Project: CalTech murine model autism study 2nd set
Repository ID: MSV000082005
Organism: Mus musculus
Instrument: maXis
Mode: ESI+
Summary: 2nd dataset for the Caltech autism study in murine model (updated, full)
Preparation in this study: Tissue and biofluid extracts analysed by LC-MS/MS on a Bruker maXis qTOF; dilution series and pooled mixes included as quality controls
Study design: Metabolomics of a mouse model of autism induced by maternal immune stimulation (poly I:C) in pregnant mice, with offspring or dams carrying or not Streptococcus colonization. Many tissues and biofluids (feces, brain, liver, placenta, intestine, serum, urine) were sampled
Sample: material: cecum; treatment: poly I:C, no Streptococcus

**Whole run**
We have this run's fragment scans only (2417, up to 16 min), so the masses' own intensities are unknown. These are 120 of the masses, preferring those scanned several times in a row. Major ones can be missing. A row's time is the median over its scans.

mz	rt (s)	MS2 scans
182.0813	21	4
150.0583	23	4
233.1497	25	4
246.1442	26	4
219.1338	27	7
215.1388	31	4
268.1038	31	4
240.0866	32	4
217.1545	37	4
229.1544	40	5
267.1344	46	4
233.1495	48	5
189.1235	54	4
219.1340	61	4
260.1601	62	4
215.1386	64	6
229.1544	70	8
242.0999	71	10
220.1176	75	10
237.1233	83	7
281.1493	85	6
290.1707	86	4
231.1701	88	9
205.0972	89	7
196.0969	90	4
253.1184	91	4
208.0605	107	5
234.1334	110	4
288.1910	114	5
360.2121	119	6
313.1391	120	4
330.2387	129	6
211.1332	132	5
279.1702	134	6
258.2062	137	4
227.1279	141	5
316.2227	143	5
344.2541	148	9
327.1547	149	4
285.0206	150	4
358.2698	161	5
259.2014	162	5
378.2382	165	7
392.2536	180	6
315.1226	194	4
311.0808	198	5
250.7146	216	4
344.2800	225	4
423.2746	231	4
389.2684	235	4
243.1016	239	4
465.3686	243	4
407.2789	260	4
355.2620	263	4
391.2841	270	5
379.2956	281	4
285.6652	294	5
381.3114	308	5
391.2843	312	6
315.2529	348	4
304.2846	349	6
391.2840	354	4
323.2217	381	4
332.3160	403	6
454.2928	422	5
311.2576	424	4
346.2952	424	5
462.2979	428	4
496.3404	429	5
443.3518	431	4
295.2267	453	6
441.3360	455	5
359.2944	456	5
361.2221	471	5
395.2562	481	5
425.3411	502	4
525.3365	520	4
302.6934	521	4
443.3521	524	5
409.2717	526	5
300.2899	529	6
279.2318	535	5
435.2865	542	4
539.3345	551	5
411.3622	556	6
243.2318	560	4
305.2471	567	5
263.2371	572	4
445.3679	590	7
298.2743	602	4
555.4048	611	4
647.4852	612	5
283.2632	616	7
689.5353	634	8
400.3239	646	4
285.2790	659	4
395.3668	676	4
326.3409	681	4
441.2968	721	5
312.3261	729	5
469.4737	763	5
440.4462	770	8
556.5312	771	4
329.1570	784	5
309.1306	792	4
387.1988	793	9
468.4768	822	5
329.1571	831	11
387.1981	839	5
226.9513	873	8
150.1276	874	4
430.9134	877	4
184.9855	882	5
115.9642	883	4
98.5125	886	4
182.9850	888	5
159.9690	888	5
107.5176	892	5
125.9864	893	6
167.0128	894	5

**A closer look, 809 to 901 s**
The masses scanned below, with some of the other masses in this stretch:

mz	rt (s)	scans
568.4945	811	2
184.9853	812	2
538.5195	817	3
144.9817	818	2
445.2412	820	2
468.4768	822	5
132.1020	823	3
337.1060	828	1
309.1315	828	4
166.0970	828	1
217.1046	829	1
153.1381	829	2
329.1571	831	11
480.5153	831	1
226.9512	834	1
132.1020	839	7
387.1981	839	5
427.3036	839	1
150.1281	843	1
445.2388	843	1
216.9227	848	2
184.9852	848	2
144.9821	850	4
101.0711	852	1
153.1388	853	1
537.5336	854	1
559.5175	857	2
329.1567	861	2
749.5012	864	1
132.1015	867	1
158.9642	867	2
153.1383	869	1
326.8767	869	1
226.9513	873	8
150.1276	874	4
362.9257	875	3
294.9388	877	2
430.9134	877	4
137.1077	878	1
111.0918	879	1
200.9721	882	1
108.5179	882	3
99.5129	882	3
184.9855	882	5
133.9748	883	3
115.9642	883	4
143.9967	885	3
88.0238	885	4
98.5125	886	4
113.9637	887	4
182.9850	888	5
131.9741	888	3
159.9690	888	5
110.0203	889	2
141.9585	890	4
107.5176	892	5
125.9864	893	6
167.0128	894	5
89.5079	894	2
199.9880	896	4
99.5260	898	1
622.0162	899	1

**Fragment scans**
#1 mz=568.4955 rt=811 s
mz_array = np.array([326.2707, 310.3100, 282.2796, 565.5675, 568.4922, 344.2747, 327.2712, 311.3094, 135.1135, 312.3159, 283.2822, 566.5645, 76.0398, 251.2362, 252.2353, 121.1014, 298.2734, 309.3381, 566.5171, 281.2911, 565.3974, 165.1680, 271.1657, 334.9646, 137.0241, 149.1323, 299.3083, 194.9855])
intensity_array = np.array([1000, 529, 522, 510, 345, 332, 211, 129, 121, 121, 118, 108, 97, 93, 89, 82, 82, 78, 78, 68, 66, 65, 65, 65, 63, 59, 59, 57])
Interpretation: Ion formula probably C34H66NO5+. A better scan would help confirm this.

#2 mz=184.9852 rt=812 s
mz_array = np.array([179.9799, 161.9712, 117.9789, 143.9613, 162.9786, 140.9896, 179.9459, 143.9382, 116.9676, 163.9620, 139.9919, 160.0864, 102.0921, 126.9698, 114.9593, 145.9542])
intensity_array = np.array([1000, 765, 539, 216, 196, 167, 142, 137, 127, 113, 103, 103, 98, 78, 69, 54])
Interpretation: Likely inorganic or metal-containing ion. (p = 0.80)

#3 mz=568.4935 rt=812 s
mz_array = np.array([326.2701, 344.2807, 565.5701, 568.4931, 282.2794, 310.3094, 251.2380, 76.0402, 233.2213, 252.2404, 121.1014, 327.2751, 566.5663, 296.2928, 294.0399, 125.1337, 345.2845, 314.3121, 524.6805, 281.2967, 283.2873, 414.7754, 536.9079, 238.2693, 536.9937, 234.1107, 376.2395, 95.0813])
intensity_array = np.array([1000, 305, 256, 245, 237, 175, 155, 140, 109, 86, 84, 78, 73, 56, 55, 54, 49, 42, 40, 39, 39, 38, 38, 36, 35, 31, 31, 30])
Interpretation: Tentatively CC(C)CCCCCCCCCCCC(=O)OC(CCCCCCCCCCCC(C)C)CC(=O)NCC(=O)O or a related isomer (C34H65NO5, [M+H]+). (p = 0.55). Likely class: Carboxylic acids and derivatives.
Fragment ions:
  76.0402 C2H6NO2+
  121.1014 C9H13+
  282.2794 C18H36NO+
  310.3094 C20H40NO+
  326.2701 C19H36NO3+
  344.2807 C19H38NO4+
  568.4931 C34H66NO5+ (precursor)

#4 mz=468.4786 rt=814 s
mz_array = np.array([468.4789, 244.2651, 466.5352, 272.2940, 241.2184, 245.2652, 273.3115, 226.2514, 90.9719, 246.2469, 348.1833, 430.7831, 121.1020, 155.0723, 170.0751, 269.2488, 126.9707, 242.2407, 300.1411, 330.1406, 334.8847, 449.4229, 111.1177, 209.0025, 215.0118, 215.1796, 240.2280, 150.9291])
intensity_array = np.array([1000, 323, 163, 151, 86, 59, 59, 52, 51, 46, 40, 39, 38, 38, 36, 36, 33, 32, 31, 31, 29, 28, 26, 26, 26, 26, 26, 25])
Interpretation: Ion formula probably C30H62NO2+. A better scan would help confirm this.

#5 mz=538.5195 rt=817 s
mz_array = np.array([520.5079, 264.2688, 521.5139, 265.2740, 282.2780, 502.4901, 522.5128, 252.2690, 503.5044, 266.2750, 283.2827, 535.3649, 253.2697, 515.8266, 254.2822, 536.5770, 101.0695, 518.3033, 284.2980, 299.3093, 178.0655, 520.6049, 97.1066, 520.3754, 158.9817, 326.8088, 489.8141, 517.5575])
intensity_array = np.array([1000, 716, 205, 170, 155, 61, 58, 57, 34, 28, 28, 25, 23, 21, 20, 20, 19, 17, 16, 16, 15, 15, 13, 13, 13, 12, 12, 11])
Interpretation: Lipid: Cer 18:1;O2/16:0 (C34H67NO3, [M+H]+). Double-bond positions are not determined.
Fragment ions:
  252.2690 C17H34N+
  264.2688 C18H34N+
  520.5079 C34H66NO2+ loss of H2O

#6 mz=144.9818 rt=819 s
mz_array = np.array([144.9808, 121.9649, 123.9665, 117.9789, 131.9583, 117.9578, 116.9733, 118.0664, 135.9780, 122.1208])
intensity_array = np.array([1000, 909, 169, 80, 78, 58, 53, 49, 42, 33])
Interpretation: Likely inorganic or metal-containing ion. (p = 0.80)

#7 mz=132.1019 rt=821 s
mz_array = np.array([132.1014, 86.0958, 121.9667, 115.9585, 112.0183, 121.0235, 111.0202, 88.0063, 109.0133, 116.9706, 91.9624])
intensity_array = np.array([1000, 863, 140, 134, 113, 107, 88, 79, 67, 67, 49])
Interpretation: Tentatively Leucine, CC(C)CC(N)C(=O)O or a related isomer (C6H13NO2, [M+H]+). (p = 0.58). Likely class: Carboxylic acids and derivatives. A better scan would help confirm this.
Fragment ions:
  86.0958 C5H12N+ loss of CH2O2
  132.1014 C6H14NO2+ (precursor)

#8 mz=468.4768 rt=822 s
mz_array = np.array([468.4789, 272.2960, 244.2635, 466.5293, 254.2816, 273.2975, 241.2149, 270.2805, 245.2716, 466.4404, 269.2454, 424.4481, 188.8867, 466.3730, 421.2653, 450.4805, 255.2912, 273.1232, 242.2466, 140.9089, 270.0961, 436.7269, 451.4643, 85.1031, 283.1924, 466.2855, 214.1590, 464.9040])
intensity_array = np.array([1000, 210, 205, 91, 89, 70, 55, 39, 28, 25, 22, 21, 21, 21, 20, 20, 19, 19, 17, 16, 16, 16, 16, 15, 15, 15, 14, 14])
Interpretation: Ion formula probably C30H62NO2+.

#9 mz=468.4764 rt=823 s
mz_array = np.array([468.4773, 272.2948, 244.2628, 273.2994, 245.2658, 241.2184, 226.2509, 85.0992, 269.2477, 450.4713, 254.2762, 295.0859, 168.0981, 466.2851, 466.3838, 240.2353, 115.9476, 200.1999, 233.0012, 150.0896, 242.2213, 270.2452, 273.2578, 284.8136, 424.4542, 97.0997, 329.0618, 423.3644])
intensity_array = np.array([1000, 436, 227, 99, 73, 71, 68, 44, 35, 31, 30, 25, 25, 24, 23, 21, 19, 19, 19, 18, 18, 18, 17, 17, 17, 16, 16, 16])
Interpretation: Ion formula probably C30H62NO2+. (p = 0.58).
Fragment ions:
  244.2628 C15H34NO+
  269.2477 C17H33O2+ loss of C13H29N
  272.2948 C17H38NO+ loss of C13H24O
  468.4773 C30H62NO2+ (precursor)

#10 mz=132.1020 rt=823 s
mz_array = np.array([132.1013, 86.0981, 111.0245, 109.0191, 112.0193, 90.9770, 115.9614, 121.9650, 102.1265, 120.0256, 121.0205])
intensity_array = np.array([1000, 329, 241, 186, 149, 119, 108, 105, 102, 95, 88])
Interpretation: Ion formula C6H14NO2+; adduct and structure open.

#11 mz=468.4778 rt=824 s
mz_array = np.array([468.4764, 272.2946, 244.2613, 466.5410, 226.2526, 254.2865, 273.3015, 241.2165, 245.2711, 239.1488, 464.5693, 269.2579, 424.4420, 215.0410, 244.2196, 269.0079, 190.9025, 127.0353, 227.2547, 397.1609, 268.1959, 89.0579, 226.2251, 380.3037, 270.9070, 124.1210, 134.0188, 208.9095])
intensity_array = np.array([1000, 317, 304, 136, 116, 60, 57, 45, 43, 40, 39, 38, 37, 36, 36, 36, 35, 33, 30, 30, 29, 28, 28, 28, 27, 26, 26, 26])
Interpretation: Ion formula probably C30H62NO2+.

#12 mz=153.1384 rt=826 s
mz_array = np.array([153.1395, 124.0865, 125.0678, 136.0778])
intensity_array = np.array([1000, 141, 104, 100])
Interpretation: Ion formula probably C9H17N2+. A better scan would help confirm this.

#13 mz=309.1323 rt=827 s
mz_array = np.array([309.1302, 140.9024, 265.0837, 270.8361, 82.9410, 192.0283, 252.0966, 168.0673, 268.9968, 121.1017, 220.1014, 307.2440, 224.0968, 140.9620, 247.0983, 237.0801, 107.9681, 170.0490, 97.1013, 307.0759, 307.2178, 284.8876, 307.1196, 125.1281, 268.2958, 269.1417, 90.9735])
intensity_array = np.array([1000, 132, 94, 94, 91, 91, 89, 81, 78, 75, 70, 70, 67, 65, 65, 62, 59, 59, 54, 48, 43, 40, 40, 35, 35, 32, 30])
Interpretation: Low-mass fragments fit 121.1017 C9H13+, 97.1013 C7H13+. No formula scored well. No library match.

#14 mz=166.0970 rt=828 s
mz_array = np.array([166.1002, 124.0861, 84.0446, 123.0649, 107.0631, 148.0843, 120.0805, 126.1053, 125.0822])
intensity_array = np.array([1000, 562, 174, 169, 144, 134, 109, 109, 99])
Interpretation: Neutral losses: C2H2O to 124.0861. Low-mass fragments fit 125.0822 C5H9N4+, 120.0805 C8H10N+, 84.0446 C4H6NO+. No formula scored well. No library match.

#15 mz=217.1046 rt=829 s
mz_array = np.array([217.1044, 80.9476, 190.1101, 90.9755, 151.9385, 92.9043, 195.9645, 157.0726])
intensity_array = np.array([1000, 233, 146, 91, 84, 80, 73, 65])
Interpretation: Likely inorganic or metal-containing ion. A better scan would help confirm this. (p = 0.78)

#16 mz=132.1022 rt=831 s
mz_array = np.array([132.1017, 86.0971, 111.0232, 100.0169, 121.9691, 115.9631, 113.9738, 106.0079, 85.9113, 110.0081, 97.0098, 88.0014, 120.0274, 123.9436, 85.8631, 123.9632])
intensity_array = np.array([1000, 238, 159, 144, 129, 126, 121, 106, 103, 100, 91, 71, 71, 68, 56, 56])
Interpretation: Ion formula C6H14NO2+; adduct and structure open. A better scan would help confirm this.

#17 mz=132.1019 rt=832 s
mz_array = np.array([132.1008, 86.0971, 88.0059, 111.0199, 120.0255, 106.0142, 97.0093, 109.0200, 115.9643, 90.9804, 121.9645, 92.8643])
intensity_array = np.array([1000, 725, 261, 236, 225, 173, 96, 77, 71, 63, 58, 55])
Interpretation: Tentatively Leucine, CC(C)CC(N)C(=O)O or a related isomer (C6H13NO2, [M+H]+).

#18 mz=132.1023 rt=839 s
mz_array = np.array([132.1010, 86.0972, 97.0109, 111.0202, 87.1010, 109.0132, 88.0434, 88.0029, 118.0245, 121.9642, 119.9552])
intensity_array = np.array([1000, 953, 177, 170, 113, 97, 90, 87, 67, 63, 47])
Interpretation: Tentatively Leucine, CC(C)CC(N)C(=O)O or a related isomer (C6H13NO2, [M+H]+). A better scan would help confirm this. (p = 0.56).
Fragment ions:
  86.0972 C5H12N+ loss of CH2O2
  132.1010 C6H14NO2+ (precursor)

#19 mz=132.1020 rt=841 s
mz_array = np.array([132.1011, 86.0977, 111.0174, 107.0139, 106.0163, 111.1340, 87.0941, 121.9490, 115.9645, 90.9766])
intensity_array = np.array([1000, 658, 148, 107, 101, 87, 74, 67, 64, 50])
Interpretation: Ion formula C6H14NO2+; adduct and structure open. A better scan would help confirm this.

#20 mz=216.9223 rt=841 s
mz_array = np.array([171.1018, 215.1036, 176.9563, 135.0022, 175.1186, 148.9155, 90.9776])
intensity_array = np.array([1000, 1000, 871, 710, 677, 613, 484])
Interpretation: Ion formula probably C5H4Cl3O3+. A better scan would help confirm this.

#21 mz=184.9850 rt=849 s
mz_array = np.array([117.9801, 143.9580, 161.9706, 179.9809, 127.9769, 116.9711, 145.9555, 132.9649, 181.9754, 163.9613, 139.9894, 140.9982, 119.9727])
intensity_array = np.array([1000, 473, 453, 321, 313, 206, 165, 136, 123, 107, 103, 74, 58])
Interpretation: Likely inorganic or metal-containing ion. (p = 0.80)

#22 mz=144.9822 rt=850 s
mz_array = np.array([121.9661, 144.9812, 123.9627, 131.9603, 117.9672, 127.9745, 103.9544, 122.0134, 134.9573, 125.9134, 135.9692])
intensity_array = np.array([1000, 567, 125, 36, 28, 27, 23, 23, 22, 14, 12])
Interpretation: Likely inorganic or metal-containing ion. (p = 0.80)

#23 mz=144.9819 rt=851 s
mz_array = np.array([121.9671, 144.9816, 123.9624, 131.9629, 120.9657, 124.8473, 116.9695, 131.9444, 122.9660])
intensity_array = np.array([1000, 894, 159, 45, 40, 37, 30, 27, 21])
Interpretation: Likely inorganic or metal-containing ion. (p = 0.80)

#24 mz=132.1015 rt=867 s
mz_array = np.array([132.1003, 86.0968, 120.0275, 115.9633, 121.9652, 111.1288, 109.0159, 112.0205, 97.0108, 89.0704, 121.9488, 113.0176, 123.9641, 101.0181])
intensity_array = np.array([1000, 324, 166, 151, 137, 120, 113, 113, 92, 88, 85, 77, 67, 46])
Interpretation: Neutral losses: CH2O2 to 86.0968. Low-mass fragments fit 89.0704 C3H9N2O+, 86.0968 C5H12N+. No formula scored well. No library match.

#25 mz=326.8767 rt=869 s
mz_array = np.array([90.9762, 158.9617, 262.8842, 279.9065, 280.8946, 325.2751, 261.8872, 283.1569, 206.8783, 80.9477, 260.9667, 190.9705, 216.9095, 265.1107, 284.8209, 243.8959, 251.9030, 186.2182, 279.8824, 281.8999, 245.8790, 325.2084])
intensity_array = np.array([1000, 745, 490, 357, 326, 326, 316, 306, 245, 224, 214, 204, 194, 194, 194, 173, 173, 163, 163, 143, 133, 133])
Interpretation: Likely inorganic or metal-containing ion. (p = 0.65)

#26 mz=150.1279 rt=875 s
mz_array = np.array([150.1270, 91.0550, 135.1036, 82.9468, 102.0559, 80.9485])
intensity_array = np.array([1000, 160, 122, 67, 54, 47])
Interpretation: Ion formula C10H16N+; adduct and structure open. (p = 1.00).
Fragment ions:
  91.0550 C7H7+ loss of C3H9N
  135.1036 C9H13N+•
  150.1270 C10H16N+ (precursor)

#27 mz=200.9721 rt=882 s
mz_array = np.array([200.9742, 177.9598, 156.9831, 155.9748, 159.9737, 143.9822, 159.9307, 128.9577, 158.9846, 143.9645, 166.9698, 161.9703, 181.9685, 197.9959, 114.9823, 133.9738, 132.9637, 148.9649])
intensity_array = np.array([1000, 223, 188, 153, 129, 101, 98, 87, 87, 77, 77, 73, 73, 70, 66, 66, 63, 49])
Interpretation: Likely inorganic or metal-containing ion. (p = 0.65)

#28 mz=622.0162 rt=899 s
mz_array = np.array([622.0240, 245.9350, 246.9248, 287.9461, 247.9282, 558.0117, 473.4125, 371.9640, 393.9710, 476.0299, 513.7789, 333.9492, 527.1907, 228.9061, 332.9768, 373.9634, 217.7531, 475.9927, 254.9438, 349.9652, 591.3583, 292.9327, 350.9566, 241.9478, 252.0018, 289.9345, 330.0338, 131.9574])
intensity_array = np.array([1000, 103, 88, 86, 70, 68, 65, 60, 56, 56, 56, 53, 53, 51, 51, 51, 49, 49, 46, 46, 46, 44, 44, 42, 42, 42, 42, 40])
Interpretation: Likely inorganic or metal-containing ion. (p = 0.65)

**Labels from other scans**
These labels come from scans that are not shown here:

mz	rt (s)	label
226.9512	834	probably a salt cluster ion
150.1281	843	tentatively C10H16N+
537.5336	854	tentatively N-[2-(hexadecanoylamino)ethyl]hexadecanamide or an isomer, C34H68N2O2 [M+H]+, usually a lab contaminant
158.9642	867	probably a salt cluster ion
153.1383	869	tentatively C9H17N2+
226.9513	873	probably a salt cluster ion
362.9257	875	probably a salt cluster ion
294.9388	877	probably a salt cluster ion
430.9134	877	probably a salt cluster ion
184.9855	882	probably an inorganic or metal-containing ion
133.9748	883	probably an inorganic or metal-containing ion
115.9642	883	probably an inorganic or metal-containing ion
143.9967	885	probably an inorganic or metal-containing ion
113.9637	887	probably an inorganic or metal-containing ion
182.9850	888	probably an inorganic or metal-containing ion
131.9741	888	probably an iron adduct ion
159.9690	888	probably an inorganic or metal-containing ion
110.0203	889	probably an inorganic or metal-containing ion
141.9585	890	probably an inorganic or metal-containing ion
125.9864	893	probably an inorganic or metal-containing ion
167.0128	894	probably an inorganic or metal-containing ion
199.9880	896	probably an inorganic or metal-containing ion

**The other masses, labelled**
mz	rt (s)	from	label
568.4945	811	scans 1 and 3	tentatively CC(C)CCCCCCCCCCCC(=O)OC(CCCCCCCCCCCC(C)C)CC(=O)NCC(=O)O or an isomer, C34H65NO5 [M+H]+
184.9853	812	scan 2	probably an inorganic or metal-containing ion
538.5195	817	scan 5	Cer 18:1;O2/16:0, C34H67NO3 [M+H]+
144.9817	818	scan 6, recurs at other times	probably an inorganic or metal-containing ion (perhaps background, or a peak's tail)
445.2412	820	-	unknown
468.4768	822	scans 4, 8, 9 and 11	tentatively C30H62NO2+
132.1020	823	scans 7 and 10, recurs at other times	tentatively Leucine or an isomer, C6H13NO2 [M+H]+ (perhaps background, or a peak's tail)
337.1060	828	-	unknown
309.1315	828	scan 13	unknown
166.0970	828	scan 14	unknown
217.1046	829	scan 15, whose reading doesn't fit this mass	unknown
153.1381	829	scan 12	tentatively C9H17N2+
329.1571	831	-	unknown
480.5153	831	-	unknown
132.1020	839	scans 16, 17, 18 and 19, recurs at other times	tentatively Leucine or an isomer, C6H13NO2 [M+H]+ (perhaps background, or a peak's tail)
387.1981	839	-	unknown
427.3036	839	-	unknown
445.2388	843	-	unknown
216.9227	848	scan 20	tentatively C5H4Cl3O3+
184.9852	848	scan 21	probably an inorganic or metal-containing ion
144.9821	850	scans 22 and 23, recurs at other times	probably an inorganic or metal-containing ion (perhaps background, or a peak's tail)
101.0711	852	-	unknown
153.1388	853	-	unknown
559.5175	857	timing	probably [M+Na]+ of the molecule that gives 537.5336 (tentatively N-[2-(hexadecanoylamino)ethyl]hexadecanamide or an isomer), usually a lab contaminant
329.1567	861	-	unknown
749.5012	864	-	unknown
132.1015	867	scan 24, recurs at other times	unknown (perhaps background, or a peak's tail)
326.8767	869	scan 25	probably an inorganic or metal-containing ion
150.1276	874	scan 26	C10H16N+
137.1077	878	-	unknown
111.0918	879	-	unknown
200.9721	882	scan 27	probably an inorganic or metal-containing ion
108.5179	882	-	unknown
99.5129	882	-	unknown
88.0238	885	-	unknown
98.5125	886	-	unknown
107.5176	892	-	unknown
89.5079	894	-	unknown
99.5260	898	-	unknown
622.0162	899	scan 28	probably an inorganic or metal-containing ion

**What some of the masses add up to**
- At 854 s, 2 masses probably come from one molecule, tentatively N-[2-(hexadecanoylamino)ethyl]hexadecanamide or an isomer (C34H68N2O2), usually a lab contaminant: 537.5336 [M+H]+ and 559.5175 [M+Na]+.